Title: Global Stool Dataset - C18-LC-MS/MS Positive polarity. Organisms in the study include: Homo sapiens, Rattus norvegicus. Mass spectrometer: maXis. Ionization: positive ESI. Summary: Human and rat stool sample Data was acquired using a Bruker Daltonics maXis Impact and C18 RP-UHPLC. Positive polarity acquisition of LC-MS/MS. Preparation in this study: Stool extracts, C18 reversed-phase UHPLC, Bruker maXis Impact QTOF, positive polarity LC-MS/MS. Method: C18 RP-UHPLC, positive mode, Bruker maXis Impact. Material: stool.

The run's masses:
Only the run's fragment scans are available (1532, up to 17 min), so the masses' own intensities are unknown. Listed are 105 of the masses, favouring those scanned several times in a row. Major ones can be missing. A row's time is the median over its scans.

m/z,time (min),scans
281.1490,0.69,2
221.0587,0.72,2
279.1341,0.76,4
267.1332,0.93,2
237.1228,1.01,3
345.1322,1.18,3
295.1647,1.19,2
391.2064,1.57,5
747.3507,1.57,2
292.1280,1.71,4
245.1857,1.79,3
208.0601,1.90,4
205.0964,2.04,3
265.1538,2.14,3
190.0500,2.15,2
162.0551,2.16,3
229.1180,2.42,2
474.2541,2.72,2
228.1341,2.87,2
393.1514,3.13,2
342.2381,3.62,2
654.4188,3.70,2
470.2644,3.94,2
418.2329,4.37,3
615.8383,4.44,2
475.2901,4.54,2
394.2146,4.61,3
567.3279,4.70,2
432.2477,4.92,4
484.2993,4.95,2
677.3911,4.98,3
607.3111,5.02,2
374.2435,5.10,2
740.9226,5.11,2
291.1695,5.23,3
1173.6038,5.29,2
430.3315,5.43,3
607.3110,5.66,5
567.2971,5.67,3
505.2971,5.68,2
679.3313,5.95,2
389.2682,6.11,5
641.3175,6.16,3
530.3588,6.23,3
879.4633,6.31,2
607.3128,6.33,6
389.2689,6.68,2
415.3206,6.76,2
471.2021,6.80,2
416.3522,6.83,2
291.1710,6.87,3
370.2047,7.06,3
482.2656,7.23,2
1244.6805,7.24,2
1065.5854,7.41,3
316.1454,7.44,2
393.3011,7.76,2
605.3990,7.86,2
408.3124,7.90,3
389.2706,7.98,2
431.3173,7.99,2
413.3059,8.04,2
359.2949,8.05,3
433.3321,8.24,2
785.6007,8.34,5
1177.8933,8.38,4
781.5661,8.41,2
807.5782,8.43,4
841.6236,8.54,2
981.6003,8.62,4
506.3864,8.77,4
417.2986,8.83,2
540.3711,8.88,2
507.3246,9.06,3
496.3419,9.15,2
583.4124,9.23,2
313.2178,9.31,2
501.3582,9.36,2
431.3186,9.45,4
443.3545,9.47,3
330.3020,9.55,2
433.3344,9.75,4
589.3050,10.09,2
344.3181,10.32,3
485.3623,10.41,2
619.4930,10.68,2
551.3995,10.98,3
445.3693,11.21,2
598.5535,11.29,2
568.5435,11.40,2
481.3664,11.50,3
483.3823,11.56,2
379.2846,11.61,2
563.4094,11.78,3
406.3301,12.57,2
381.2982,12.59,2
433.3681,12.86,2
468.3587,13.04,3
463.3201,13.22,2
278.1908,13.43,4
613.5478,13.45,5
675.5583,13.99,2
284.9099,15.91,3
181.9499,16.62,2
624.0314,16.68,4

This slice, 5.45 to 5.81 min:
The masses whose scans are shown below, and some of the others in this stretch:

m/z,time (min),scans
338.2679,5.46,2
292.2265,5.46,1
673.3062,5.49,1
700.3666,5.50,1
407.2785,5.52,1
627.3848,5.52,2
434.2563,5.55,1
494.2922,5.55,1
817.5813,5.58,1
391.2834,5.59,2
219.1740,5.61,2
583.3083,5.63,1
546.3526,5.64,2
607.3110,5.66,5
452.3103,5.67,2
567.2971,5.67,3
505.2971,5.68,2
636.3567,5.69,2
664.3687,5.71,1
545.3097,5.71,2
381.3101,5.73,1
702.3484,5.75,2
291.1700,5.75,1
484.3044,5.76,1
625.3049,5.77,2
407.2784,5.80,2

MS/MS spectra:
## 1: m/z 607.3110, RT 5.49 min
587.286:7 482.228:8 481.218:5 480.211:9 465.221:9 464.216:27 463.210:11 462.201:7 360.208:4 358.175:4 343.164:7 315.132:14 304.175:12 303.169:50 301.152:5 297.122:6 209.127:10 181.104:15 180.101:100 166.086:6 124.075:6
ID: Fragment formulas: 464.216 C26H30N3O5+, 463.210 C28H31O6+, 180.101 C10H14NO2+. Ion formula probably C33H43N4O7+. Estimated probability 0.77. Class: Tetrapyrroles and derivatives.

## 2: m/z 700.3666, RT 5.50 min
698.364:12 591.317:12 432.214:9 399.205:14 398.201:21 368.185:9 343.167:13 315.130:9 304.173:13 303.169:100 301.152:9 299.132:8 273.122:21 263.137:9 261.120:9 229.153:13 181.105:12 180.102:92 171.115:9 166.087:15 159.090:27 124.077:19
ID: Formula: undetermined. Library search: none.

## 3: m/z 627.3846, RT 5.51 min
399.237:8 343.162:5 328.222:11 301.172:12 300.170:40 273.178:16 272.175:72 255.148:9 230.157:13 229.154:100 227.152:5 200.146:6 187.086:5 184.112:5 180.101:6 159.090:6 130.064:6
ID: Fragments: 272.175 C16H22N3O+, 229.154 C11H21N2O3+, 180.101 C10H14NO2+. Likely formula C33H50N6O6 ([M+H]+, ion C33H51N6O6+). Estimated probability 0.96. Class: Polypeptides.

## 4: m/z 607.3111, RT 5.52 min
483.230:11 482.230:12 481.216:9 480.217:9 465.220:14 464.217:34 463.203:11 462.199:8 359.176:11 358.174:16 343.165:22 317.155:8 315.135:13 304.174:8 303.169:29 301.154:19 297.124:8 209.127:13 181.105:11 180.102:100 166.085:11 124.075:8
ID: Likely formula C33H42N4O7 ([M+H]+, ion C33H43N4O7+). Estimated probability 0.83. Class: Tetrapyrroles and derivatives. A better scan would help confirm this.

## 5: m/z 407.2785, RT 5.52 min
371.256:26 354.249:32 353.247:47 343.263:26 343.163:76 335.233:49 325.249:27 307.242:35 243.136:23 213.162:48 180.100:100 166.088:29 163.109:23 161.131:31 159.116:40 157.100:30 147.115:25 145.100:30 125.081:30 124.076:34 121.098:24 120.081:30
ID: Precursor loses 2 H2O to 371.256, 3 H2O to 353.247, CH2O2 + H2O to 343.263. Formula: undetermined. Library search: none.

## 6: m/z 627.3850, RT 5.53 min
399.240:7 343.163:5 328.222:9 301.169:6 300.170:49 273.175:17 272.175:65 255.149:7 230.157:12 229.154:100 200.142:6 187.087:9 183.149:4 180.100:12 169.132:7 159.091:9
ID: Fragment formulas: 272.175 C16H22N3O+, 229.154 C11H21N2O3+. Likely formula C33H50N6O6 ([M+H]+, ion C33H51N6O6+). Estimated probability 0.95. Class: Polypeptides.

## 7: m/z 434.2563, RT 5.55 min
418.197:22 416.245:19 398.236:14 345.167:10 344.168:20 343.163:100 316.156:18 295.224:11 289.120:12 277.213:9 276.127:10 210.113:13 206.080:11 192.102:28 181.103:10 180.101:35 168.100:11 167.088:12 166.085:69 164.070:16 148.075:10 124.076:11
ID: Precursor loses H2O to 416.245, 2 H2O to 398.236. Formula: undetermined. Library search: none.

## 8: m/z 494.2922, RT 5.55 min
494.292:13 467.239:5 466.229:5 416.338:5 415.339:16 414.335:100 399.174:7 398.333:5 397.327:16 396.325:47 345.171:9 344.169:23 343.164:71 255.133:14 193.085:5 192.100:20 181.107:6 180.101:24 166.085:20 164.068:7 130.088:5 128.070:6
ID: Precursor loses SO3 to 414.335. Likely formula C27H43NO5S ([M+H]+, ion C27H44NO5S+). A better scan would help confirm this. Estimated probability 0.76.

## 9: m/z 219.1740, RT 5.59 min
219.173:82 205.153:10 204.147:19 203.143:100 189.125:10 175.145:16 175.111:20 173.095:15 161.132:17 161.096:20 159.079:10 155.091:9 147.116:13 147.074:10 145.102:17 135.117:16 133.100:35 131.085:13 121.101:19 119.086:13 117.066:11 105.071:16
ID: Assigned product ions: 203.143 C14H19O+, 133.100 C10H13+. Composition C15H23O+; not identified further. Estimated probability 0.92.

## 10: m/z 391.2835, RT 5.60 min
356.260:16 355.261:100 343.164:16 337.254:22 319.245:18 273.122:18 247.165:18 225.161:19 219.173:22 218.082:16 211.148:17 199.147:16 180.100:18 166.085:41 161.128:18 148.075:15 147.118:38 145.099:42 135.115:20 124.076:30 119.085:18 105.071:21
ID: Fragment formulas: 355.261 C24H35O2+, 337.254 C24H33O+, 147.118 C11H15+. Composition C24H39O4+; not identified further. Estimated probability 0.98. Class: Steroids and steroid derivatives.

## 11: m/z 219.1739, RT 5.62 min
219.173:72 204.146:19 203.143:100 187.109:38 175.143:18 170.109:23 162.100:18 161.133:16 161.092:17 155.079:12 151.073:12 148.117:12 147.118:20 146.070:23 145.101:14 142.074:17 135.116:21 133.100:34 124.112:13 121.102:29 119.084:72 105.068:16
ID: Assigned product ions: 203.143 C14H19O+, 147.118 C11H15+, 135.116 C10H15+, 133.100 C10H13+, 121.102 C9H13+, 119.084 C9H11+. Composition C15H23O+; not identified further.

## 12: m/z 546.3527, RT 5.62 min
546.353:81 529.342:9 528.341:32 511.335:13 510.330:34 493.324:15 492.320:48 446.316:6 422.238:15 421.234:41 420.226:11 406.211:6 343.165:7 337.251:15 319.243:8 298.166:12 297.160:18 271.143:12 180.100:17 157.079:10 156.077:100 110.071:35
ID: Peaks explained: 492.320 C30H42N3O3+, 156.077 C6H10N3O2+. C30H47N3O6, [M+H]+: His-CA or an isomer (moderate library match). C1CC2(C)C(CC1O)CC(O)C1C2CC(O)C2(C)C(C(C)CCC(=O)NC(Cc3c[nH]cn3)C(=O)O)CCC12

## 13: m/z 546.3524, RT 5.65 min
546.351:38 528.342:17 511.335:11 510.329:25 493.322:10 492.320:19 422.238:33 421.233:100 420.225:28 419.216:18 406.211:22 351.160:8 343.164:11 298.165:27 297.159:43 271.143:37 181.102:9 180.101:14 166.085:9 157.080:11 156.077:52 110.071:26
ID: Precursor loses H2O to 528.342, 2 H2O to 510.329, 3 H2O to 492.320. Likely formula C30H47N3O6 ([M+H]+, ion C30H48N3O6+). A better scan would help confirm this. Estimated probability 0.76.
Candidates for C30H47N3O6 [M+H]+, with the chance of each: 0.23 CC(CCC(=O)O)C1CCC2C3C(O)CC4CC(NC(Cc5cnc[nH]5)C(=O)O)CCC4(C)C3CC(O)C12C | 0.20 His-CA, CC(CCC(=O)NC(Cc1cnc[nH]1)C(=O)O)C1CCC2C3C(O)CC4CC(O)CCC4(C)C3CC(O)C12C | 0.04 CC(CCC(=O)c1ncc(CC(N)C(=O)O)[nH]1)C1CCC2C3C(O)CC4CC(O)CCC4(C)C3CC(O)C12C | 0.53 other

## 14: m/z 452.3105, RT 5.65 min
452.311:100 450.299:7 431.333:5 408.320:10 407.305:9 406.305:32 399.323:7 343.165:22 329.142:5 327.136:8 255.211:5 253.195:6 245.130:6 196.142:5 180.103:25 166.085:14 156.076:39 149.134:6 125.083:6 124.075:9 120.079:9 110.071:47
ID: Precursor loses CO2 to 408.320, CH2O2 to 406.305. Likely formula C24H41N3O5 ([M+H]+, ion C24H42N3O5+). A better scan would help confirm this. Estimated probability 0.74.

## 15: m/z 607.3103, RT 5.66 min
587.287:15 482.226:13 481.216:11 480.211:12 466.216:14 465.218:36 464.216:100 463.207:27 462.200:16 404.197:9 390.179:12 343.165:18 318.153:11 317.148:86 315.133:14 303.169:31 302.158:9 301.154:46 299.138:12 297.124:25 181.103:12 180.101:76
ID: Likely formula C33H42N4O7 ([M+H]+, ion C33H43N4O7+). A better scan would help confirm this. Estimated probability 0.83.

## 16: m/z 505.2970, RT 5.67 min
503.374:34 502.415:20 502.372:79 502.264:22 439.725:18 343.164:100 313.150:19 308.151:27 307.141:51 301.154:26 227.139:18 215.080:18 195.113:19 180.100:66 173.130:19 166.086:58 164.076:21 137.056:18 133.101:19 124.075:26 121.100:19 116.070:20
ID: Fragments with one fitting formula: 116.070 C5H10NO2+. Formula: undetermined. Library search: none.

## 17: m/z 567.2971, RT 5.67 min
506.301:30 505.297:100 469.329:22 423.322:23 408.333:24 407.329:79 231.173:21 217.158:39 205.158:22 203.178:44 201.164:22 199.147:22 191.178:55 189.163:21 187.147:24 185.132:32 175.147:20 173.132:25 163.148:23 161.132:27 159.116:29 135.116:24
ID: Formula candidates: C33H43O8+ 0.38. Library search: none.

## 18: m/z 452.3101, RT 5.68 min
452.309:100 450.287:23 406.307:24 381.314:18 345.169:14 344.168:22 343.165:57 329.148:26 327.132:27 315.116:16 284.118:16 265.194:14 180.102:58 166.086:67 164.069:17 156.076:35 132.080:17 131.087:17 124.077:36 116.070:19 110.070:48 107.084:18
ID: Likely formula C24H41N3O5 ([M+H]+, ion C24H42N3O5+). A better scan would help confirm this. Estimated probability 0.73.

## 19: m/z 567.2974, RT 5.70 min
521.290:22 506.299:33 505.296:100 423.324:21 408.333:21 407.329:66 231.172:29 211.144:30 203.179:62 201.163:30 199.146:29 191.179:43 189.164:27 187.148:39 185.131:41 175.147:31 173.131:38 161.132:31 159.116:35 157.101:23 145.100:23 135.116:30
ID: Precursor loses CH2O2 to 521.290. Formula candidates: C33H43O8+ 0.43. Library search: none.

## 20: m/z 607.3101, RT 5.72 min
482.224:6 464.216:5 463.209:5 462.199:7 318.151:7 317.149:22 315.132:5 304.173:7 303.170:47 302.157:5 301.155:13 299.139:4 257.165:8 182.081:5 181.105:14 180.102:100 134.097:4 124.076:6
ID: Peaks explained: 303.170 C17H23N2O3+, 180.102 C10H14NO2+. Likely formula C33H42N4O7 ([M+H]+, ion C33H43N4O7+). Estimated probability 0.86. Class: Tetrapyrroles and derivatives.

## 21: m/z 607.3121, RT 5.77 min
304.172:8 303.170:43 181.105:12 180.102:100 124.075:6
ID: Fragment formulas: 180.102 C10H14NO2+, 124.075 C7H10NO+. Likely formula C33H42N4O7 ([M+H]+, ion C33H43N4O7+). Estimated probability 0.77. Class: Tetrapyrroles and derivatives.

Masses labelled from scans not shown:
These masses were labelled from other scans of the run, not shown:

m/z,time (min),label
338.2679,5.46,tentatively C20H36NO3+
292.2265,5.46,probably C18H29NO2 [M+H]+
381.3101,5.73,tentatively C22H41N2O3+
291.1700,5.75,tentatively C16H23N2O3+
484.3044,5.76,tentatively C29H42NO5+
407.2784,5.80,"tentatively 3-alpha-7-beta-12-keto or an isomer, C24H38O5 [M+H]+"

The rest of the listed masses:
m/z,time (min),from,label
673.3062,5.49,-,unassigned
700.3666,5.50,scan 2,unassigned
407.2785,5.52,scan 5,unassigned
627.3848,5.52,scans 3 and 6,probably C33H50N6O6 [M+H]+
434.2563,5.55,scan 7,unassigned
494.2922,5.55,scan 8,probably C27H43NO5S [M+H]+
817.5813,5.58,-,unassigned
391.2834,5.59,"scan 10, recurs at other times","C24H39O4+ (perhaps background, or a peak's tail)"
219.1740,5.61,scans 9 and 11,C15H23O+
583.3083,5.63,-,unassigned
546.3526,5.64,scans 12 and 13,"tentatively His-CA or an isomer, C30H47N3O6 [M+H]+"
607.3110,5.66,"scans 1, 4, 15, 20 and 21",probably C33H42N4O7 [M+H]+
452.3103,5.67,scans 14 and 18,probably C24H41N3O5 [M+H]+
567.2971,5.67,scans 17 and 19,unassigned
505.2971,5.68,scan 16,unassigned
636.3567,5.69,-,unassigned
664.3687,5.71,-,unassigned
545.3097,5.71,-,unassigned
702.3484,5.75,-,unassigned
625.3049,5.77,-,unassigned